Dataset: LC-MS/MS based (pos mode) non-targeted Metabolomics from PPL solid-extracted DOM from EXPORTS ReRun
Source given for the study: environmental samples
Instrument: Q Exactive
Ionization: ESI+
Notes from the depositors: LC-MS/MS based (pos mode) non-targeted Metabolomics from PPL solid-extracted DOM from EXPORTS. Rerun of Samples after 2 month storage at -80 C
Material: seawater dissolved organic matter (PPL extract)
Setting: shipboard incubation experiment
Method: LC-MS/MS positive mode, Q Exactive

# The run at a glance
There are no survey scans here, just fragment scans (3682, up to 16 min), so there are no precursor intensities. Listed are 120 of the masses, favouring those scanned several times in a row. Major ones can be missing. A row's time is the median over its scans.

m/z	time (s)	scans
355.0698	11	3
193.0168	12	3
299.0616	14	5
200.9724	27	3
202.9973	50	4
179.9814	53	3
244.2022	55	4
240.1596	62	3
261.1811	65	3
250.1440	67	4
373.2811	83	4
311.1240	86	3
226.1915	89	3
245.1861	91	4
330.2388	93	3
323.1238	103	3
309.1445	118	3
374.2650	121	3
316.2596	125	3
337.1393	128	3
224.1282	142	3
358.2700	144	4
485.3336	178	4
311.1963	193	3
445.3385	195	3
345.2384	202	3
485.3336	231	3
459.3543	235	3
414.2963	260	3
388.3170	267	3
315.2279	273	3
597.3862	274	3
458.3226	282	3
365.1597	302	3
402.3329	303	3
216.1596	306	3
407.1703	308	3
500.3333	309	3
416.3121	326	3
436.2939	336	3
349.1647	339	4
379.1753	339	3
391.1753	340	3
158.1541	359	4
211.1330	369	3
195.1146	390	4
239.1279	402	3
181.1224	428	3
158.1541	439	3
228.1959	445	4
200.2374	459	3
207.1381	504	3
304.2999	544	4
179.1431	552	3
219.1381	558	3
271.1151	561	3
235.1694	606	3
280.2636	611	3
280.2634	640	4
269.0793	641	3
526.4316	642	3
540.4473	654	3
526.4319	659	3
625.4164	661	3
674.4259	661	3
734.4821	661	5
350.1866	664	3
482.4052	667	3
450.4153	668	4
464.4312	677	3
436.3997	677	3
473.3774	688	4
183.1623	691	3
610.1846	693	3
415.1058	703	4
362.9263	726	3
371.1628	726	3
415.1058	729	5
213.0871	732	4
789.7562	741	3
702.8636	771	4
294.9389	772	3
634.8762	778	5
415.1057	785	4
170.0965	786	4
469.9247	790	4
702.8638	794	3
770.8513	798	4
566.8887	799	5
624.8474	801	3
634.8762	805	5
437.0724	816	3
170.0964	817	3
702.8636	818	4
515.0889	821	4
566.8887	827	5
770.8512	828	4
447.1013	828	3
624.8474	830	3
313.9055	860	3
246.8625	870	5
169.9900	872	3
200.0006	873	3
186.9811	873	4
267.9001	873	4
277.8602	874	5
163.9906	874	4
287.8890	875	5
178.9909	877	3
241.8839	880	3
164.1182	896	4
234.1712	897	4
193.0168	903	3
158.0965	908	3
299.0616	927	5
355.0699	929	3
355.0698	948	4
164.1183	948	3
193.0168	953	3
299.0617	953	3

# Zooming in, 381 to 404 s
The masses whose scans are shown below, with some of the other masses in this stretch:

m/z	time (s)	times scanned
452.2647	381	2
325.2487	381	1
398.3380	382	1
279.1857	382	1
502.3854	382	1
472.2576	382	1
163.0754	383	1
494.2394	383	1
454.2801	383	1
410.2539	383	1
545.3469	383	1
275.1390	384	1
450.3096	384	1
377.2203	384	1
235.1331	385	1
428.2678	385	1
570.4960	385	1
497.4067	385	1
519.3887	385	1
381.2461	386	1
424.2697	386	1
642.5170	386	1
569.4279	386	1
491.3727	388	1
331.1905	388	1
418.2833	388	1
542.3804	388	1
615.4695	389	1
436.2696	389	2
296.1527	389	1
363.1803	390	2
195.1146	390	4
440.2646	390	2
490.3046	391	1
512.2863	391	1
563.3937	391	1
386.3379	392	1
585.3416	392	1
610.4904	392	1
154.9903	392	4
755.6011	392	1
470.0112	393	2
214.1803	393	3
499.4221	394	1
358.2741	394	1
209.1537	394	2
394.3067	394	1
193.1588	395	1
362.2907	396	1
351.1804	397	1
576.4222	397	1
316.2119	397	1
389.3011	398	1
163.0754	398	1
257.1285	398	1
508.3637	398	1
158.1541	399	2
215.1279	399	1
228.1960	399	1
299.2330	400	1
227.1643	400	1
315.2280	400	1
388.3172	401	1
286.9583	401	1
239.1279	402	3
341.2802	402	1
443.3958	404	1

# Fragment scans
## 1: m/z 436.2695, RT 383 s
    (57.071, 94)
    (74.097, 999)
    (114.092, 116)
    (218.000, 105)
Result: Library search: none. Tentative formulas, best first: C24H38NO6+, score 0.76. Small ions: 114.092 C6H12NO+, 74.097 C4H12N+.

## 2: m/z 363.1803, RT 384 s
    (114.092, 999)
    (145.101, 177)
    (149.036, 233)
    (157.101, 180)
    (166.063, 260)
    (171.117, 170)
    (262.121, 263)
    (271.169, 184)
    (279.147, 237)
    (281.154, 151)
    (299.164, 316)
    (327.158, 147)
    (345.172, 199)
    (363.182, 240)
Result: C20H27O6+; most likely C20H26O6 as [M+H]+. No structure assigned.
Peaks:
  145.101 = C11H13+
  157.101 = C12H13+
  166.063 = C9H10O3+•
  171.117 = C13H15+
  262.121 = C15H18O4+•
  345.172 = C20H25O5+ loss of H2O
  363.182 = C20H27O6+ precursor

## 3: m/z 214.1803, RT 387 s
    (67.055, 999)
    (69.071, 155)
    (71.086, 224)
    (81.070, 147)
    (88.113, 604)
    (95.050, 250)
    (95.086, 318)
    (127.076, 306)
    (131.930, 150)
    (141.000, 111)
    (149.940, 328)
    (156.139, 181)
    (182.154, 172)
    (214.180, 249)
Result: The ion is C12H24NO2+.
Peaks:
  67.055 = C5H7+
  69.071 = C5H9+
  71.086 = C5H11+
  81.070 = C6H9+
  88.113 = C5H14N+
  95.050 = C6H7O+
  95.086 = C7H11+
  127.076 = C7H11O2+ loss of C5H13N
  156.139 = C9H18NO+ loss of C3H6O
  182.154 = C11H20NO+ loss of CH4O
  214.180 = C12H24NO2+ precursor

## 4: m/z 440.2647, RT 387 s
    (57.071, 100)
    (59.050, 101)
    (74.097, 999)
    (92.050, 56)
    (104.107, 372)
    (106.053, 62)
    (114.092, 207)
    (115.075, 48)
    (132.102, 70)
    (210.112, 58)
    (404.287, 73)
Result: Best ion formula, uncertain: C23H38NO7+. This ion alone may not settle the call.
Peaks:
  57.071 = C4H9+
  59.050 = C3H7O+
  74.097 = C4H12N+
  92.050 = C6H6N+
  104.107 = C5H14NO+
  114.092 = C6H12NO+
  115.075 = C6H11O2+
  132.102 = C6H14NO2+

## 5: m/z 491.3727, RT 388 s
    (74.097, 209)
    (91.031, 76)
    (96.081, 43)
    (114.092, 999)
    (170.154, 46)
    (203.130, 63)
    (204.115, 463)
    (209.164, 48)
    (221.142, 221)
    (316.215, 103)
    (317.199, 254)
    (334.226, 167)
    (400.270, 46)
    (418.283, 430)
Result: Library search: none. No confident formula. Small ions: 114.092 C6H12NO+, 74.097 C4H12N+.

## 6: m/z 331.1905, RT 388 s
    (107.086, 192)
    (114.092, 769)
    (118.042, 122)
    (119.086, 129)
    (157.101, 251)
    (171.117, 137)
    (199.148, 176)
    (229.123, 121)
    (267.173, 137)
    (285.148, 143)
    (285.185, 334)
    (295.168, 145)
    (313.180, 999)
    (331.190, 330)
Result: The ion is C20H27O4+.

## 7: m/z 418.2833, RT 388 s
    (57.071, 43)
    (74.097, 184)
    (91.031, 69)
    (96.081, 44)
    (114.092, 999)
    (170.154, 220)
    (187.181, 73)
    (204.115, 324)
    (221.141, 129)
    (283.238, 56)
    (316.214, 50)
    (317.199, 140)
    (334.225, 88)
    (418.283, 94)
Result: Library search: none. No confident formula. Small ions: 170.154 C10H20NO+, 114.092 C6H12NO+, 74.097 C4H12N+.

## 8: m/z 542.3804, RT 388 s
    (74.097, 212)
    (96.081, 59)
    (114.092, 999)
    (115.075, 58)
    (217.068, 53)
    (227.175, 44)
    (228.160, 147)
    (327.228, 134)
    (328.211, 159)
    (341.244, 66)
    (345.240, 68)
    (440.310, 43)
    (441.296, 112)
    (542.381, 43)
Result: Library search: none. Tentative formulas, best first: C28H52N3O7+, score 0.34. Small ions: 115.075 C6H11O2+, 114.092 C6H12NO+, 96.081 C6H10N+, 74.097 C4H12N+.

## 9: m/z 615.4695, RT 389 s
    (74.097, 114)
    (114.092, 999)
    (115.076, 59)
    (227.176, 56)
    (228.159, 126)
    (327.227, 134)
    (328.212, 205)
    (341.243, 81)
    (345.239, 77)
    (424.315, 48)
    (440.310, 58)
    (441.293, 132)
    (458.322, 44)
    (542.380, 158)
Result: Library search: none. No confident formula. Small ions: 115.076 C6H11O2+, 114.092 C6H12NO+, 74.097 C4H12N+.

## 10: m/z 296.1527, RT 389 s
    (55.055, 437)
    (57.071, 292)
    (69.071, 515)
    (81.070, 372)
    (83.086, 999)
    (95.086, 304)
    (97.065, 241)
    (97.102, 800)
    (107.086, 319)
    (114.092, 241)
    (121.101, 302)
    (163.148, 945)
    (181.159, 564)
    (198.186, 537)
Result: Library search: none. No confident formula. Small ions: 121.101 C9H13+, 114.092 C6H12NO+, 107.086 C8H11+, 97.102 C7H13+, 97.065 C6H9O+, 95.086 C7H11+, 83.086 C6H11+, 81.070 C6H9+, 69.071 C5H9+.

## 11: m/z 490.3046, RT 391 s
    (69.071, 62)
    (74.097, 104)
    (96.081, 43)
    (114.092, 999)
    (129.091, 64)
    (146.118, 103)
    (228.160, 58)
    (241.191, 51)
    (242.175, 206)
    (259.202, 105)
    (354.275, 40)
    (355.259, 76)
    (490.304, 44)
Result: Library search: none. No confident formula. Small ions: 146.118 C7H16NO2+, 129.091 C7H13O2+, 114.092 C6H12NO+, 74.097 C4H12N+, 69.071 C5H9+.

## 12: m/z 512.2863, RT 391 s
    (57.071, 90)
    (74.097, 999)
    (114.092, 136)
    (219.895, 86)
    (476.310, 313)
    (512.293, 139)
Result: Best ion formula, uncertain: C26H42NO9+. This ion alone may not settle the call.
Peaks:
  57.071 = C4H9+
  74.097 = C4H12N+
  114.092 = C6H12NO+
  512.293 = C26H42NO9+ precursor

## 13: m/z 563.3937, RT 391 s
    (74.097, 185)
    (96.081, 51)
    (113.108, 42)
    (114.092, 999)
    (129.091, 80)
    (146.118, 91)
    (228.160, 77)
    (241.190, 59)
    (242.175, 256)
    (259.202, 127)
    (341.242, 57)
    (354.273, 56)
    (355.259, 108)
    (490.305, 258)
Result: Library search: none. No confident formula. Small ions: 146.118 C7H16NO2+, 114.092 C6H12NO+, 96.081 C6H10N+, 74.097 C4H12N+.

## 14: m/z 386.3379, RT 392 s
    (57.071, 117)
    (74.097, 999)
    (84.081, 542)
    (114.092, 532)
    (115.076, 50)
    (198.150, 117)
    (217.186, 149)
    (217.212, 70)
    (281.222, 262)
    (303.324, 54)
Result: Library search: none. Tentative formulas, best first: C21H44N3O3+, score 0.63. The first would be C21H43N3O3 as [M+H]+. Assuming C21H44N3O3+: peaks explained: 198.150 C11H20NO2+, 115.076 C6H11O2+, 114.092 C6H12NO+, 84.081 C5H10N+, 74.097 C4H12N+, 57.071 C4H9+.

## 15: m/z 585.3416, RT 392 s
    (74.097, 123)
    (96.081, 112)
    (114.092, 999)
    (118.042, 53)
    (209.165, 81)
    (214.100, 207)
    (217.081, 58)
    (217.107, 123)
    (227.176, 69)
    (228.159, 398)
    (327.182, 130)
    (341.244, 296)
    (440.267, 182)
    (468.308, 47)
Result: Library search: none. No confident formula. Small ions: 114.092 C6H12NO+, 96.081 C6H10N+, 74.097 C4H12N+.

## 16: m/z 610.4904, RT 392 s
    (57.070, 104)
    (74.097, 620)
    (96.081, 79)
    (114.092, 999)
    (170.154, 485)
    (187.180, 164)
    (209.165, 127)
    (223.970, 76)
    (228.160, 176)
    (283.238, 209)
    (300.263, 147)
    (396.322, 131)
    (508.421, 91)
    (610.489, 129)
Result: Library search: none. No confident formula. Small ions: 170.154 C10H20NO+, 114.092 C6H12NO+, 96.081 C6H10N+, 74.097 C4H12N+, 57.070 C4H9+.

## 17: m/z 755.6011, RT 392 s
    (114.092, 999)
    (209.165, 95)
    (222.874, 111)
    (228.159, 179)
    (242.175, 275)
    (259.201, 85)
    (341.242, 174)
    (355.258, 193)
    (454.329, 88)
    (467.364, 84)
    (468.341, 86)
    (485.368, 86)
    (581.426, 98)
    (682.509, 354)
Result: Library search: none. No confident formula. Small ions: 114.092 C6H12NO+.

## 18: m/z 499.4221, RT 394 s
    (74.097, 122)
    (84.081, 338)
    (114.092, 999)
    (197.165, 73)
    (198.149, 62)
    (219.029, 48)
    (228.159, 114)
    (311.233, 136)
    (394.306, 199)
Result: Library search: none. Tentative formulas, best first: C27H55N4O4+, score 0.09. Small ions: 114.092 C6H12NO+, 84.081 C5H10N+, 74.097 C4H12N+. Possible markers: 84.081 (lysine or pipecolate immonium).

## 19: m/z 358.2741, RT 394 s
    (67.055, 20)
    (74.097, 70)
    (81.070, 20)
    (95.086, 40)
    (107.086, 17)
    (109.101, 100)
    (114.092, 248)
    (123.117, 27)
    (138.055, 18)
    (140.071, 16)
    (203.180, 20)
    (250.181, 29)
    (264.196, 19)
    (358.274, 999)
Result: C23H36NO2+; most likely C23H35NO2 as [M+H]+. No structure assigned.
Peaks:
  67.055 = C5H7+
  74.097 = C4H12N+
  81.070 = C6H9+
  95.086 = C7H11+
  107.086 = C8H11+
  109.101 = C8H13+
  114.092 = C6H12NO+
  123.117 = C9H15+
  138.055 = C7H8NO2+
  140.071 = C7H10NO2+
  203.180 = C15H23+
  250.181 = C15H24NO2+
  264.196 = C16H26NO2+ loss of C7H10
  358.274 = C23H36NO2+ precursor

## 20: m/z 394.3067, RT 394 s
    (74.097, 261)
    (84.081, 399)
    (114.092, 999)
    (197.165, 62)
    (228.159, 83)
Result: The ion is C22H40N3O3+. A better scan would help confirm this.
Peaks:
  74.097 = C4H12N+
  84.081 = C5H10N+
  114.092 = C6H12NO+
  197.165 = C11H21N2O+
  228.159 = C12H22NO3+

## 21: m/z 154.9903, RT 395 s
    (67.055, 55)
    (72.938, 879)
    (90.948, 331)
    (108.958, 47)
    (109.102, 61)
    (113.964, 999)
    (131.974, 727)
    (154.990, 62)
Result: Likely inorganic or metal-containing ion.

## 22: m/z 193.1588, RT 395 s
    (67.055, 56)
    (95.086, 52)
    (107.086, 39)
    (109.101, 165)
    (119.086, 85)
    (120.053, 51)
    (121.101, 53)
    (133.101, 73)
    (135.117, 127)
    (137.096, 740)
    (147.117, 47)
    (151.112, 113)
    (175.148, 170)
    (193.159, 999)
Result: C13H21O+; most likely C13H20O as [M+H]+. No structure assigned.
Peaks:
  67.055 = C5H7+
  95.086 = C7H11+ loss of C6H10O
  107.086 = C8H11+ loss of C5H10O
  109.101 = C8H13+ loss of C5H8O
  119.086 = C9H11+ loss of C4H10O
  121.101 = C9H13+ loss of C4H8O
  133.101 = C10H13+ loss of C3H8O
  135.117 = C10H15+ loss of C3H6O
  137.096 = C9H13O+ loss of C4H8
  147.117 = C11H15+ loss of C2H6O
  151.112 = C10H15O+ loss of C3H6
  175.148 = C13H19+ loss of H2O
  193.159 = C13H21O+ precursor
Structure candidates for C13H20O [M+H]+, most likely first:
  0.42 Ionone, CC(=O)C=CC1C(C)=CCCC1(C)C
  0.04 3,5,5-trimethyl-6-(2-methylprop-1-enyl)cyclohex-3-en-1-one, CC(C)=CC1C(=O)CC(C)=CC1(C)C
  0.54 none of these

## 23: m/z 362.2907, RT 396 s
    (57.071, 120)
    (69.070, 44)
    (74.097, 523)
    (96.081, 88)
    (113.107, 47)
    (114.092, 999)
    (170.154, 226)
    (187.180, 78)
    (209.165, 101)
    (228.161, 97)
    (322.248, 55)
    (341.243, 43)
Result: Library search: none. Tentative formulas, best first: C19H40NO5+, score 0.45. Small ions: 114.092 C6H12NO+, 96.081 C6H10N+, 74.097 C4H12N+.

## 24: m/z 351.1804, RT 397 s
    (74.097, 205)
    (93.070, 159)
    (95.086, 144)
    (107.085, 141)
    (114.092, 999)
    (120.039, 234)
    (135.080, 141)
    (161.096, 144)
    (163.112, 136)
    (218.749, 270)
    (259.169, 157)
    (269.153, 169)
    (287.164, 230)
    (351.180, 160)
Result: C19H27O6+; most likely C19H26O6 as [M+H]+. No structure assigned.

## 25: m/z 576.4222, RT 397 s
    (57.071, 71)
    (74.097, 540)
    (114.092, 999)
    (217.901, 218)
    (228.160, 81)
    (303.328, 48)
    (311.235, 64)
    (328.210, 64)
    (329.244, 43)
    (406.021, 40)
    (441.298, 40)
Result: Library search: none. Tentative formulas, best first: C29H58N3O8+, score 0.38. Small ions: 114.092 C6H12NO+, 74.097 C4H12N+.

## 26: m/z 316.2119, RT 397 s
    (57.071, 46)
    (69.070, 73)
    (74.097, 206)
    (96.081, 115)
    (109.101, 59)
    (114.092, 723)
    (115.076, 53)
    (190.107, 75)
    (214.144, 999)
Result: C16H30NO5+; most likely C16H29NO5 as [M+H]+. No structure assigned.
Peaks:
  57.071 = C4H9+
  69.070 = C5H9+
  74.097 = C4H12N+
  96.081 = C6H10N+
  109.101 = C8H13+
  114.092 = C6H12NO+
  115.076 = C6H11O2+
  190.107 = C8H16NO4+
  214.144 = C11H20NO3+

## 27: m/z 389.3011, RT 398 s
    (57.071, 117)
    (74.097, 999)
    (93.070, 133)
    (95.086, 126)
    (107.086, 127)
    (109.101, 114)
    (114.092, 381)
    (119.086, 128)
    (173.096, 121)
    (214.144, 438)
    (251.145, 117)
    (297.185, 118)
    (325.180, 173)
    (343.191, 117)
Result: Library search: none. No confident formula. Small ions: 119.086 C9H11+, 114.092 C6H12NO+, 109.101 C8H13+, 107.086 C8H11+, 95.086 C7H11+, 93.070 C7H9+, 74.097 C4H12N+.

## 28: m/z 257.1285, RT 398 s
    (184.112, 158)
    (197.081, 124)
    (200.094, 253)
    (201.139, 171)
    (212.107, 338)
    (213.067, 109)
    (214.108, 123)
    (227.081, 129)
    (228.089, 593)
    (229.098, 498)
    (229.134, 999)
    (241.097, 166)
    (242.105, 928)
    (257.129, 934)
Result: The ion is C15H17N2O2+.
Peaks:
  184.112 = C13H14N+ loss of C2H3NO2
  200.094 = C12H12N2O+•
  201.139 = C13H17N2+ loss of C2O2
  212.107 = C14H14NO+ loss of CH3NO
  213.067 = C12H9N2O2+ loss of C3H8
  229.098 = C13H13N2O2+ loss of C2H4
  229.134 = C14H17N2O+ loss of CO
  241.097 = C14H13N2O2+ loss of CH4
  242.105 = C14H14N2O2+•
  257.129 = C15H17N2O2+ precursor

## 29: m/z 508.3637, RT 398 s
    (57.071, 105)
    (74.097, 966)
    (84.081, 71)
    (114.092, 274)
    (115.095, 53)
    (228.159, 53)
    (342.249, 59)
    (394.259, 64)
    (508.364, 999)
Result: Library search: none. Tentative formulas, best first: C29H50NO6+, score 0.94. The first would be C29H49NO6 as [M+H]+. Assuming C29H50NO6+: assigned ions: 394.259 C22H36NO5+, 228.159 C12H22NO3+, 114.092 C6H12NO+, 84.081 C5H10N+, 74.097 C4H12N+, 57.071 C4H9+.

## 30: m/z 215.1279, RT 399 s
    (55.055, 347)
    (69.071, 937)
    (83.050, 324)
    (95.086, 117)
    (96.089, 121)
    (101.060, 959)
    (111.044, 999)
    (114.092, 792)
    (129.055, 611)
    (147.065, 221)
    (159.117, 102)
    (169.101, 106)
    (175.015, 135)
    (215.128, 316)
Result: C11H19O4+; most likely C11H18O4 as [M+H]+. No structure assigned.
Peaks:
  55.055 = C4H7+
  69.071 = C5H9+
  83.050 = C5H7O+
  95.086 = C7H11+
  101.060 = C5H9O2+
  111.044 = C6H7O2+
  129.055 = C6H9O3+ loss of C5H10O
  147.065 = C6H11O4+ loss of C5H8
  215.128 = C11H19O4+ precursor
Structure candidates for C11H18O4 [M+H]+, most likely first:
  0.07 1,7-dioxacyclotridecane-8,13-dione, O=C1CCCCC(=O)OCCCCCO1
  0.04 3,3-dimethyl-1,5-dioxacycloundecane-6,11-dione, CC1(C)COC(=O)CCCCC(=O)OC1
  0.89 none of these

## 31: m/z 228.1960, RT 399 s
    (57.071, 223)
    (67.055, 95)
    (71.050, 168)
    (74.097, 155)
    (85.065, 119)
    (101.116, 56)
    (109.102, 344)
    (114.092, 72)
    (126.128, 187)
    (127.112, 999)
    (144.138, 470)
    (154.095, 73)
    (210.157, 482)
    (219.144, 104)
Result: C13H26NO2+; most likely C13H25NO2 as [M+H]+. No structure assigned.
Peaks:
  57.071 = C4H9+
  67.055 = C5H7+
  71.050 = C4H7O+
  74.097 = C4H12N+
  85.065 = C5H9O+
  109.102 = C8H13+
  114.092 = C6H12NO+
  126.128 = C8H16N+
  127.112 = C8H15O+
  144.138 = C8H18NO+ loss of C5H8O

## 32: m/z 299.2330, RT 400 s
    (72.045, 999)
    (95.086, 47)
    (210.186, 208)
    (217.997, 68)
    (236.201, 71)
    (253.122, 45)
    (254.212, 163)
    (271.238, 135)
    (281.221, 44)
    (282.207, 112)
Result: Best ion formula, uncertain: C16H31N2O3+.
Peaks:
  72.045 = C3H6NO+
  95.086 = C7H11+
  210.186 = C13H24NO+ loss of C3H7NO2
  254.212 = C15H28NO2+ loss of CH3NO
  271.238 = C15H31N2O2+ loss of CO
  282.207 = C16H28NO3+ loss of NH3

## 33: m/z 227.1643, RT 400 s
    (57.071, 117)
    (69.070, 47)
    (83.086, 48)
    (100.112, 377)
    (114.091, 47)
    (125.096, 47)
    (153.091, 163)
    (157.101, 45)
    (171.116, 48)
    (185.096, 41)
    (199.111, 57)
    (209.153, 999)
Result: The ion is C13H23O3+. This ion alone may not settle the call.

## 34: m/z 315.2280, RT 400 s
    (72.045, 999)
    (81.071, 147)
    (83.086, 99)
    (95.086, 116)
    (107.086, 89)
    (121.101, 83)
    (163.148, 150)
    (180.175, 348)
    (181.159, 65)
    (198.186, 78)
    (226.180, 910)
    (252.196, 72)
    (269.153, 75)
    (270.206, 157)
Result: Best ion formula, uncertain: C16H31N2O4+.
Peaks:
  72.045 = C3H6NO+
  81.071 = C6H9+
  83.086 = C6H11+
  95.086 = C7H11+
  107.086 = C8H11+
  121.101 = C9H13+
  163.148 = C12H19+
  180.175 = C12H22N+
  181.159 = C12H21O+
  198.186 = C12H24NO+
  226.180 = C13H24NO2+ loss of C3H7NO2
  252.196 = C15H26NO2+ loss of CH5NO2

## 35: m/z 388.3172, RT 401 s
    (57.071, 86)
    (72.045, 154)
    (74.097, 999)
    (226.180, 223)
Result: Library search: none. Tentative formulas, best first: C20H42N3O4+, score 0.12. Small ions: 74.097 C4H12N+.

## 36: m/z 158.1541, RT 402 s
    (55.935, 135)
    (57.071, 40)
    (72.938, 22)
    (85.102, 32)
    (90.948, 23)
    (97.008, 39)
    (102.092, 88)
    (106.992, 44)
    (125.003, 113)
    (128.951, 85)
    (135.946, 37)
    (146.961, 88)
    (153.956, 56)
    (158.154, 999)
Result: C9H20NO+; most likely C9H19NO as [M+H]+. No structure assigned.

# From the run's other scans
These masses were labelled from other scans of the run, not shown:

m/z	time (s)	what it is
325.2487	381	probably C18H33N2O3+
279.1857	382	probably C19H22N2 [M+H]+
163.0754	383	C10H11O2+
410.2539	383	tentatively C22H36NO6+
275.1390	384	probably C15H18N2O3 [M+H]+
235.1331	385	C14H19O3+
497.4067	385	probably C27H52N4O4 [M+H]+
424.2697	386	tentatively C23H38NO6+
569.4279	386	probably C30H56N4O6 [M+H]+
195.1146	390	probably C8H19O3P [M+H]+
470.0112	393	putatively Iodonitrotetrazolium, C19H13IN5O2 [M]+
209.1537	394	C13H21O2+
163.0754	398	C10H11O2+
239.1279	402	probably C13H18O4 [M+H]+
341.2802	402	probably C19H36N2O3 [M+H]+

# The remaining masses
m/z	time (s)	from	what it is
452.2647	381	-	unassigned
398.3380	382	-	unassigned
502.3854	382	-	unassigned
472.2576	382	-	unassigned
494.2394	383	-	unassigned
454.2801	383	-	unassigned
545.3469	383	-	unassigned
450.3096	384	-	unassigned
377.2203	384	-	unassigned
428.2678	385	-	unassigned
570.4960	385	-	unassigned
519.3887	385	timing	probably [M+Na]+ of the molecule that gives 497.4067 (C27H52N4O4)
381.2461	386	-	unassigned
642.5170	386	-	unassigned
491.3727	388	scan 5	unassigned
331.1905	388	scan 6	probably C20H27O4+
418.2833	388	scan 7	unassigned
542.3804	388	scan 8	unassigned
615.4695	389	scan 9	unassigned
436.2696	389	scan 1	unassigned
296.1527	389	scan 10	unassigned
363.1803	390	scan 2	probably C20H26O6 [M+H]+
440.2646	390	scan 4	tentatively C23H38NO7+
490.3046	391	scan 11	unassigned
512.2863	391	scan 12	tentatively C26H42NO9+
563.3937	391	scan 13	unassigned
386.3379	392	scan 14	unassigned
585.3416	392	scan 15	unassigned
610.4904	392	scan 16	unassigned
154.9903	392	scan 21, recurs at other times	probably an inorganic or metal-containing ion (perhaps background, or a peak's tail)
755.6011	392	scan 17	unassigned
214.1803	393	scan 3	C12H24NO2+
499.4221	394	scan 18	unassigned
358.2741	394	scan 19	probably C23H35NO2 [M+H]+
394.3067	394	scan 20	probably C22H40N3O3+
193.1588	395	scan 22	probably C13H20O [M+H]+
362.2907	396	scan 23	unassigned
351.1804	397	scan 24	probably C19H26O6 [M+H]+
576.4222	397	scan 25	unassigned
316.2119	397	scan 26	probably C16H29NO5 [M+H]+
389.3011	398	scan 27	unassigned
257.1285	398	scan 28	C15H17N2O2+
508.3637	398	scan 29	unassigned
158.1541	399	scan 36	probably C9H19NO [M+H]+
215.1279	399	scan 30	probably C11H18O4 [M+H]+
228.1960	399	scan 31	probably C13H25NO2 [M+H]+
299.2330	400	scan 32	tentatively C16H31N2O3+
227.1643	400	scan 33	probably C13H23O3+
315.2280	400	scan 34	tentatively C16H31N2O4+
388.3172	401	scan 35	unassigned
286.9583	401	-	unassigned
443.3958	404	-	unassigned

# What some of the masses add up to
- At 385 s, 2 masses probably come from one molecule, C27H52N4O4: 497.4067 [M+H]+ and 519.3887 [M+Na]+.